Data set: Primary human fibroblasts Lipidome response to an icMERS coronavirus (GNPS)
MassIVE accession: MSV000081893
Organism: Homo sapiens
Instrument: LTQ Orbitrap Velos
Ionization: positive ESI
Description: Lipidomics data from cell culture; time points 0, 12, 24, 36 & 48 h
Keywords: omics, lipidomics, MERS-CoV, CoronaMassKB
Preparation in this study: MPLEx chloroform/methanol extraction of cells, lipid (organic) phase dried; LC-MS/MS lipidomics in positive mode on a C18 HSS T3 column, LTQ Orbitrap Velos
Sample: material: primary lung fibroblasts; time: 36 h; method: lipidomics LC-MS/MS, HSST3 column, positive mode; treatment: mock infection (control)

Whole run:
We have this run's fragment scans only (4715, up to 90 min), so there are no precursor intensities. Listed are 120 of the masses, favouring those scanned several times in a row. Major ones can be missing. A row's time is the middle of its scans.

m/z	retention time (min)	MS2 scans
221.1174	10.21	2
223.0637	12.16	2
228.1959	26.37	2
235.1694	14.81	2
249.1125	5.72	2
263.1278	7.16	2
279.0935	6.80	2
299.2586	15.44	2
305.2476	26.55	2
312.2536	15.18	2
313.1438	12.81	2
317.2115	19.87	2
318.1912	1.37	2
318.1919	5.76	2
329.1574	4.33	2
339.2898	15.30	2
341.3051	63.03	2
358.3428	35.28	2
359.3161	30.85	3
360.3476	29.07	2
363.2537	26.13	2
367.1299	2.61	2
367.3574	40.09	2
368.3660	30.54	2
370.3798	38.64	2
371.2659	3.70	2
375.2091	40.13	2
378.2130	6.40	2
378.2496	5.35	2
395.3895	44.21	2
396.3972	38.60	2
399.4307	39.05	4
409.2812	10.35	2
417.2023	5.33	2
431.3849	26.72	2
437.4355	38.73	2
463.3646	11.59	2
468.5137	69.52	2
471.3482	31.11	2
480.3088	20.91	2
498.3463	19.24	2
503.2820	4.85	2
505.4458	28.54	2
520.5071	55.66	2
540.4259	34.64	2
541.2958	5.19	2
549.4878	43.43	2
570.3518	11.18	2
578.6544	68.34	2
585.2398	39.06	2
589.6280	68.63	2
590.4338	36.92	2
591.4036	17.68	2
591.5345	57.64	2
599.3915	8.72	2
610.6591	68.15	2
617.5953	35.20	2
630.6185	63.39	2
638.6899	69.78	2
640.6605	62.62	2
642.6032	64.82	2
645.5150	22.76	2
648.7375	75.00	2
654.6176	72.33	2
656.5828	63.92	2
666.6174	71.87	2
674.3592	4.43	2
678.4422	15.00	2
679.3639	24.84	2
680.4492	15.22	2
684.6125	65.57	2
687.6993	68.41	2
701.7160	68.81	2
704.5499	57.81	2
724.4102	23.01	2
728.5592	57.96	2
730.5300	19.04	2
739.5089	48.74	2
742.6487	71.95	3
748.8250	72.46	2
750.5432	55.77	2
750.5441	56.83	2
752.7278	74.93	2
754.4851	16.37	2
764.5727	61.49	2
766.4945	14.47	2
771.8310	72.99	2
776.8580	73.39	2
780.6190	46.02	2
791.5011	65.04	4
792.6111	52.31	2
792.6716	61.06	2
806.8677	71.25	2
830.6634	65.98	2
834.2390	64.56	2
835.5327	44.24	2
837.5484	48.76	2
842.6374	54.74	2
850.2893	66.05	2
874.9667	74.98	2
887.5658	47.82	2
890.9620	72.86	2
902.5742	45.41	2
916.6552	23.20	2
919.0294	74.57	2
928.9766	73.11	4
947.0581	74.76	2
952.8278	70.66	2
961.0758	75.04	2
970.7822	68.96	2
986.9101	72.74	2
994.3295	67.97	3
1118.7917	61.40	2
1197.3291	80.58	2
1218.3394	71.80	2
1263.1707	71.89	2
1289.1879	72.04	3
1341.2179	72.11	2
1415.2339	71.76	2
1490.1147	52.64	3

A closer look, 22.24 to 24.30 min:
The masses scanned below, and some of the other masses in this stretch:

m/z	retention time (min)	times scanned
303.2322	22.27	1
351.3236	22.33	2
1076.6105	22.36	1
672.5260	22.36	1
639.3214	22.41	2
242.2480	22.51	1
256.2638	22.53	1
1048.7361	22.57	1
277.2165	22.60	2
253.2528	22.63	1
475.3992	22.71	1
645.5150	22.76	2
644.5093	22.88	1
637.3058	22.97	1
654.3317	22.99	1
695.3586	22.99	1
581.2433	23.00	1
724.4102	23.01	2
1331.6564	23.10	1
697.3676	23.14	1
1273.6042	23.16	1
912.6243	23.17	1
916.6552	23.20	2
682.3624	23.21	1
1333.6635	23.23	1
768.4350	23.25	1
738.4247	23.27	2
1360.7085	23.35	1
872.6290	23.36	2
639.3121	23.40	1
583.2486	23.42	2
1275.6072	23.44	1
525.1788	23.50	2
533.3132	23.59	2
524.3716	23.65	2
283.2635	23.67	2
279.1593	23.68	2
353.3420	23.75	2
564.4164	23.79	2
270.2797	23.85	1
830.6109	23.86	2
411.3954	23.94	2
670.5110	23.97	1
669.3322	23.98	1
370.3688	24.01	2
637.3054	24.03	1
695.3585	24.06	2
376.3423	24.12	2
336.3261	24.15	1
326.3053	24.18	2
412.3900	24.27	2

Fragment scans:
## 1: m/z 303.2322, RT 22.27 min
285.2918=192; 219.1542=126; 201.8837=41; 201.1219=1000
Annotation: Tentative composition C20H31O2+. A better scan would help confirm this. Some main peaks are unassigned, so the spectrum may be mixed.

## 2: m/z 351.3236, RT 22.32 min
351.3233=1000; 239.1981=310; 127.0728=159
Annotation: C19H39N6+; most likely C19H38N6 as [M+H]+. No structure assigned. Estimated probability 0.80.
Possible structures for C19H38N6 [M+H]+ (probability): CC(C)(C)CC(C)(C)Nc1nc(N)nc(NC(C)(C)CC(C)(C)C)n1 (in silico) (0.18); none of these (0.82)
Peak formulas, by exact mass: 239.1981 C11H23N6+; 351.3233 C19H39N6+ precursor

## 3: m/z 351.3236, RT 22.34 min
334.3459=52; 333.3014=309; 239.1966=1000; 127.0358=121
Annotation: C19H39N6+; most likely C19H38N6 as [M+H]+. No structure assigned. A better scan would help confirm this. Estimated probability 0.74.
Possible structures for C19H38N6 [M+H]+ (probability): CC(C)(C)CC(C)(C)Nc1nc(N)nc(NC(C)(C)CC(C)(C)C)n1 (in silico) (0.13); none of these (0.87)
Peak formulas, by exact mass: 239.1966 C11H23N6+

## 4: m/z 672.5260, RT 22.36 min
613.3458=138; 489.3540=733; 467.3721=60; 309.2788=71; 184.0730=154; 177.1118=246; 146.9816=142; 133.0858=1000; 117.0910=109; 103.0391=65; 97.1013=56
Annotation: Tentatively CCCCCCCCCCCCCCOCCOCCOCCOCCOCCOCCOCCOCCOCCOCCO or a related isomer (C34H70O11, [M+NH4]+). Estimated probability 0.52.
Possible structures for C34H70O11 [M+NH4]+ (probability): CCCCCCCCCCCCCCOCCOCCOCCOCCOCCOCCOCCOCCOCCOCCO (0.32); none of these (0.68)
Peak formulas, by exact mass: 97.1013 C7H13+; 103.0391 C4H7O3+; 117.0910 C6H13O2+; 133.0858 C6H13O3+; 177.1118 C8H17O4+; 309.2788 C20H37O2+

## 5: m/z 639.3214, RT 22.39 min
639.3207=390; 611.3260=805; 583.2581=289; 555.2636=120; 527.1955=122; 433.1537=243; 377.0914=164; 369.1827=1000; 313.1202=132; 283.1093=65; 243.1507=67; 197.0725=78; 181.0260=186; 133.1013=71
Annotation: Precursor loses CO to 611.3260, C4H8 to 583.2581. Small ions: 133.1013 C10H13+.

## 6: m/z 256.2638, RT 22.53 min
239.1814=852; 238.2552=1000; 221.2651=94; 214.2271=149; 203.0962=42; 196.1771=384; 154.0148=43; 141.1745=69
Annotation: Tentative composition C16H34NO+.

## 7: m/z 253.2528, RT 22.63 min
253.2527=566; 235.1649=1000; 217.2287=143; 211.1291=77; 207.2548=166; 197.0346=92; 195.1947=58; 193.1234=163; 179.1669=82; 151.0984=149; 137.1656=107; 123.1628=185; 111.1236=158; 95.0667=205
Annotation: Composition C17H33O+; not identified further. A better scan would help confirm this. Some main peaks are unassigned, so the spectrum may be mixed.

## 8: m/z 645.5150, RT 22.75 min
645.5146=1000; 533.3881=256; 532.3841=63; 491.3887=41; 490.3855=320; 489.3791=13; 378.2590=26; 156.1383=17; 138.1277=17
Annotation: Reads as inorganic or metal-containing ion. A better scan would help confirm this. Estimated probability 0.71.

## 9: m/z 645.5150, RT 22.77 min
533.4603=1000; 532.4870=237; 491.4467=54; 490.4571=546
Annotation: Reads as inorganic or metal-containing ion. A better scan would help confirm this. Estimated probability 0.68.

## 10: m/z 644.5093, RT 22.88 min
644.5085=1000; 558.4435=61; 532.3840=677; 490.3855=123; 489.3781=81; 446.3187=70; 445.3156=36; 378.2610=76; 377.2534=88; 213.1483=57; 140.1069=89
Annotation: Candidate ion formulas, none certain: C36H70NO8+ 0.82. The first would be C36H69NO8 as [M+H]+. Under C36H70NO8+: peaks explained: 532.3840 C28H54NO8+, 489.3781 C27H53O7+, 445.3156 C24H45O7+, 377.2534 C19H37O7+, 213.1483 C12H21O3+, 140.1069 C8H14NO+.

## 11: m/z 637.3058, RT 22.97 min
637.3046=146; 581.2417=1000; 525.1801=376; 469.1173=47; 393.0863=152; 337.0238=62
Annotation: Tentative composition C33H51O8P2+. Another ion of the same compound would help confirm this. Estimated probability 0.70.
Peak formulas, by exact mass: 393.0863 C15H23O8P2+; 469.1173 C21H27O8P2+; 525.1801 C25H35O8P2+; 581.2417 C29H43O8P2+ (C4H8 lost); 637.3046 C33H51O8P2+ precursor

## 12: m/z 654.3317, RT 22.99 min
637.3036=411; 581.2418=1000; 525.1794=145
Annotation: Tentative composition C33H54NO8P2+. Estimated probability 0.58.
Possible structures for C33H50O8P2 [M+NH4]+ (probability): CC(C)(C)c1ccc(OP2(=O)OCC3(CO2)COP(=O)(Oc2ccc(C(C)(C)C)cc2C(C)(C)C)OC3)c(C(C)(C)C)c1 (0.19); none of these (0.81)
Peak formulas, by exact mass: 525.1794 C25H35O8P2+; 581.2418 C29H43O8P2+ (C4H11N lost); 637.3036 C33H51O8P2+ (NH3 lost)

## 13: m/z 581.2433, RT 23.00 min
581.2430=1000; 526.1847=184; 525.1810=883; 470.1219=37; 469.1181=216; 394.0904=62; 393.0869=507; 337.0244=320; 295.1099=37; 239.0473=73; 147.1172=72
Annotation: Precursor loses C4H8 to 525.1810. Small ions: 147.1172 C11H15+.

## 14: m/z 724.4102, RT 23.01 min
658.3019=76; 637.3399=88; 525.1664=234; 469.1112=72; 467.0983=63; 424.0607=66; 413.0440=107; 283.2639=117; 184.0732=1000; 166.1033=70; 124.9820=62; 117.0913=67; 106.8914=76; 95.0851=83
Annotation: Small ions: 117.0913 C6H13O2+, 95.0851 C7H11+.

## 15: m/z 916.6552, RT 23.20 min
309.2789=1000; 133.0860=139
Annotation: Likely CCCCCCCCC=CCCCCCCCC(=O)OCCOCCOCCOCCOCCOCCOCCOCCOCCOCCOCCOCCOCCOCCO or a close isomer (C46H90O16, [M+NH4]+). Estimated probability 0.73.
Peak formulas, by exact mass: 133.0860 C6H13O3+; 309.2789 C20H37O2+

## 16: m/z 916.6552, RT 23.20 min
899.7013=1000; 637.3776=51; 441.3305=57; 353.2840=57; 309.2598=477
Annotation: Tentative composition C46H94NO16+. A better scan would help confirm this. Some main peaks are unassigned, so the spectrum may be mixed.

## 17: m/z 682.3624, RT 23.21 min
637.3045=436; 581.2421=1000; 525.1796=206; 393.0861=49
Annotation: Candidate ion formulas, none certain: C31H56NO15+ 0.37. Precursor loses C2H7N to 637.3045.

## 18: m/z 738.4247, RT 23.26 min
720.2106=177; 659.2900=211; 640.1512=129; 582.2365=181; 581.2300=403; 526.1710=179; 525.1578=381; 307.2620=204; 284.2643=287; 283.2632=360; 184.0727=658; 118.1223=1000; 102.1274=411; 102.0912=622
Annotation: Small ions: 118.1223 C6H16NO+, 102.1274 C6H16N+.

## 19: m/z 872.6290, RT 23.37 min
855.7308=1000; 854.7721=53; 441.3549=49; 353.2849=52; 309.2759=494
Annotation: Composition C44H90NO15+; not identified further. A better scan would help confirm this. Some main peaks are unassigned, so the spectrum may be mixed.

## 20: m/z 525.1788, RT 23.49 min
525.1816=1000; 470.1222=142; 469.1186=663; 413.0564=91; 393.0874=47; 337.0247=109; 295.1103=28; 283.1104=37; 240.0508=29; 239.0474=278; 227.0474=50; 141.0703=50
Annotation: C25H35O8P2+; most likely C25H34O8P2 as [M+H]+. No structure assigned. Estimated probability 0.75.
Possible structures for C25H34O8P2 [M+H]+ (probability): CC(C)(C)c1ccc(OP2(=O)OCC3(CO2)COP(=O)(Oc2ccc(C(C)(C)C)cc2)OC3)cc1 (in silico) (0.12); CC(C)(C)c1ccccc1OP1(=O)OCC2(CO1)COP(=O)(Oc1ccccc1C(C)(C)C)OC2 (in silico) (0.05); none of these (0.83)
Peak formulas, by exact mass: 141.0703 C11H9+; 227.0474 C10H12O4P+; 239.0474 C11H12O4P+; 337.0247 C11H15O8P2+; 413.0564 C17H19O8P2+; 469.1186 C21H27O8P2+ (C4H8 lost); 525.1816 C25H35O8P2+ precursor

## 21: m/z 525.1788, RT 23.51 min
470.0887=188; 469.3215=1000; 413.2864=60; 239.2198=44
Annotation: Tentative composition C25H35O8P2+. A better scan would help confirm this. Some main peaks are unassigned, so the spectrum may be mixed.

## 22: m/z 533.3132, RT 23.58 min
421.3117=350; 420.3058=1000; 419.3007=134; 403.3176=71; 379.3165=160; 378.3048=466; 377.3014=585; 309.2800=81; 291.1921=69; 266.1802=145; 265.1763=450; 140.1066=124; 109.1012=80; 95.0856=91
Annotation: Small ions: 109.1012 C8H13+, 95.0856 C7H11+.

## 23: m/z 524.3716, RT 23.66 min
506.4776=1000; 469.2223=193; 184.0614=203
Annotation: Tentative composition C26H55NO7P+. Some main peaks are unassigned, so the spectrum may be mixed.

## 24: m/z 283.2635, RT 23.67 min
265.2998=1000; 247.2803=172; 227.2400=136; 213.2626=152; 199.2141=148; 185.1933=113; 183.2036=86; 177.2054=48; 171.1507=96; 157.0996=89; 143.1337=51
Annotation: Composition C18H35O2+; not identified further. A better scan would help confirm this. Some main peaks are unassigned, so the spectrum may be mixed.

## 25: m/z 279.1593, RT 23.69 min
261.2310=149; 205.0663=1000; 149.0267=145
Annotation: Composition C16H23O4+; not identified further. A better scan would help confirm this. Some main peaks are unassigned, so the spectrum may be mixed.

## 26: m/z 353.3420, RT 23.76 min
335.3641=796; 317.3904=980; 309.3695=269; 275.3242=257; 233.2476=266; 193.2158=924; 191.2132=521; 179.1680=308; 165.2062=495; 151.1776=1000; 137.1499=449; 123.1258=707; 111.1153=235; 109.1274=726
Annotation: Composition C23H45O2+; not identified further. A better scan would help confirm this. Some main peaks are unassigned, so the spectrum may be mixed.

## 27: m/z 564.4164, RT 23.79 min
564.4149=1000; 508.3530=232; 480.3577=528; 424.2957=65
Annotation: Tentative composition C35H54N3O3+. Estimated probability 0.52.
Peak formulas, by exact mass: 424.2957 C26H38N3O2+; 480.3577 C30H46N3O2+ (C5H8O lost); 508.3530 C31H46N3O3+ (C4H8 lost); 564.4149 C35H54N3O3+ precursor

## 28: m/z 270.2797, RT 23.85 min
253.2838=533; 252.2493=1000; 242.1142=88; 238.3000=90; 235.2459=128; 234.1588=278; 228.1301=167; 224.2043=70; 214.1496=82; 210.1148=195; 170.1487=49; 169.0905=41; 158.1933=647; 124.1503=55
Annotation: Tentative composition C17H36NO+. A better scan would help confirm this. Some main peaks are unassigned, so the spectrum may be mixed.

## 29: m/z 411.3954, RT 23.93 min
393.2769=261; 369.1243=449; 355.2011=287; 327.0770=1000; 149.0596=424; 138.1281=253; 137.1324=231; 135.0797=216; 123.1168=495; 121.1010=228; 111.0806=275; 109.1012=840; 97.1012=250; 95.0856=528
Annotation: Small ions: 138.1281 C9H16N+, 137.1324 C10H17+, 123.1168 C9H15+, 121.1010 C9H13+, 109.1012 C8H13+, 97.1012 C7H13+, 95.0856 C7H11+.

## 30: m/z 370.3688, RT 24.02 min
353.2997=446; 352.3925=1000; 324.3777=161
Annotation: Tentative composition C23H48NO2+. A better scan would help confirm this. Some main peaks are unassigned, so the spectrum may be mixed.

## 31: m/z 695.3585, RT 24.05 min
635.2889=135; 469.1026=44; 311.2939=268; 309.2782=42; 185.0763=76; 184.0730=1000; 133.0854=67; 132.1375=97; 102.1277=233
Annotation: Small ions: 132.1375 C7H18NO+, 102.1277 C6H16N+.

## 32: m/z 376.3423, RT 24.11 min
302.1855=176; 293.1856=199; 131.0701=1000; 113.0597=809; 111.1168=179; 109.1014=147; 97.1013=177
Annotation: Tentative composition C21H46NO4+. Estimated probability 0.66.
Possible structures for C21H42O4 [M+NH4]+ (probability): 2-methyl-6-[(2R)-pentadecan-2-yl]oxyoxane-3,5-diol, CCCCCCCCCCCCCC(C)OC1OC(C)C(O)CC1O (0.31); none of these (0.69)
Peak formulas, by exact mass: 97.1013 C7H13+; 109.1014 C8H13+; 111.1168 C8H15+; 113.0597 C6H9O2+; 131.0701 C6H11O3+

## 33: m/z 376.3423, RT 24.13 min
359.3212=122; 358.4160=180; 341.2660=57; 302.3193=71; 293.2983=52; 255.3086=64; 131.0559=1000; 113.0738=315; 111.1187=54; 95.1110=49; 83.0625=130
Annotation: Tentative composition C21H46NO4+. A better scan would help confirm this.

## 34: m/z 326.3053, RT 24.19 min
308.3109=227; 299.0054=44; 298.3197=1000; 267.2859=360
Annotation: Composition C20H40NO2+; not identified further. A better scan would help confirm this. Some main peaks are unassigned, so the spectrum may be mixed.

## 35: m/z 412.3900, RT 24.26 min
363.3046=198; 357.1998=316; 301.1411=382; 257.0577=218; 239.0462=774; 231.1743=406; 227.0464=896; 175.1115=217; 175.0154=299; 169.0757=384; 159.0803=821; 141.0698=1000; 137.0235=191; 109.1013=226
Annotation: Small ions: 141.0698 C11H9+, 109.1013 C8H13+.

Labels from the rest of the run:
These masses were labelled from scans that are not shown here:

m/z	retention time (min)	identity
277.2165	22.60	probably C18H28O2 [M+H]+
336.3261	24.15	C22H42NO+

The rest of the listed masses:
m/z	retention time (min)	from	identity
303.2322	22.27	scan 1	tentatively C20H31O2+ (the spectrum may be mixed)
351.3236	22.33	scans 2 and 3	probably C19H38N6 [M+H]+
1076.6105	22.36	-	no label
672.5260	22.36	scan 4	tentatively CCCCCCCCCCCCCCOCCOCCOCCOCCOCCOCCOCCOCCOCCOCCO or an isomer, C34H70O11 [M+NH4]+, usually a lab contaminant
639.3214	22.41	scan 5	no label
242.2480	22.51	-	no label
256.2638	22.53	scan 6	tentatively C16H34NO+
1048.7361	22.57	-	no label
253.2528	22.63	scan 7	probably C17H33O+ (the spectrum may be mixed)
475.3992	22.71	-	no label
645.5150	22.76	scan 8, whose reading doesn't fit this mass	no label
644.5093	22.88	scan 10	no label
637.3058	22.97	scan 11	tentatively C33H51O8P2+
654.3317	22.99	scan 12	tentatively C33H54NO8P2+
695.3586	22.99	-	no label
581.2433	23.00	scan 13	no label
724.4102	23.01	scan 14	no label
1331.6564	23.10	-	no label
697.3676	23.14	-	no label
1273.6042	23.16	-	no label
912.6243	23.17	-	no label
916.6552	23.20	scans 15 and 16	likely CCCCCCCCC=CCCCCCCCC(=O)OCCOCCOCCOCCOCCOCCOCCOCCOCCOCCOCCOCCOCCOCCO or an isomer, C46H90O16 [M+NH4]+, usually a lab contaminant
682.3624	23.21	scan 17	no label
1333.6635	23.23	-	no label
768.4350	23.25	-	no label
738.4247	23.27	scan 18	no label
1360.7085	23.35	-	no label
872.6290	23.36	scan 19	probably C44H90NO15+ (the spectrum may be mixed)
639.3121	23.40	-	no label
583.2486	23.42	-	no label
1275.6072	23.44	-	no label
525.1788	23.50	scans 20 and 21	probably C25H34O8P2 [M+H]+
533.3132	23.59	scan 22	no label
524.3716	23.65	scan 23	tentatively C26H55NO7P+ (the spectrum may be mixed)
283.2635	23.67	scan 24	probably C18H35O2+ (the spectrum may be mixed)
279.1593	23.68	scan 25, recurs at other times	probably C16H23O4+ (the spectrum may be mixed) (perhaps background, or a peak's tail)
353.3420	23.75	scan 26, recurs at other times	probably C23H45O2+ (the spectrum may be mixed) (perhaps background, or a peak's tail)
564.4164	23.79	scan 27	tentatively C35H54N3O3+
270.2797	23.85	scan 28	tentatively C17H36NO+ (the spectrum may be mixed)
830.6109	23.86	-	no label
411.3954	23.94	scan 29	no label
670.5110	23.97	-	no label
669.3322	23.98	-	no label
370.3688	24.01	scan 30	tentatively C23H48NO2+ (the spectrum may be mixed)
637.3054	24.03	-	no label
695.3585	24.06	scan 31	no label
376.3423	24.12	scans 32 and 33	tentatively C21H46NO4+
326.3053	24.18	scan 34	probably C20H40NO2+ (the spectrum may be mixed)
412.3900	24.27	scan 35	no label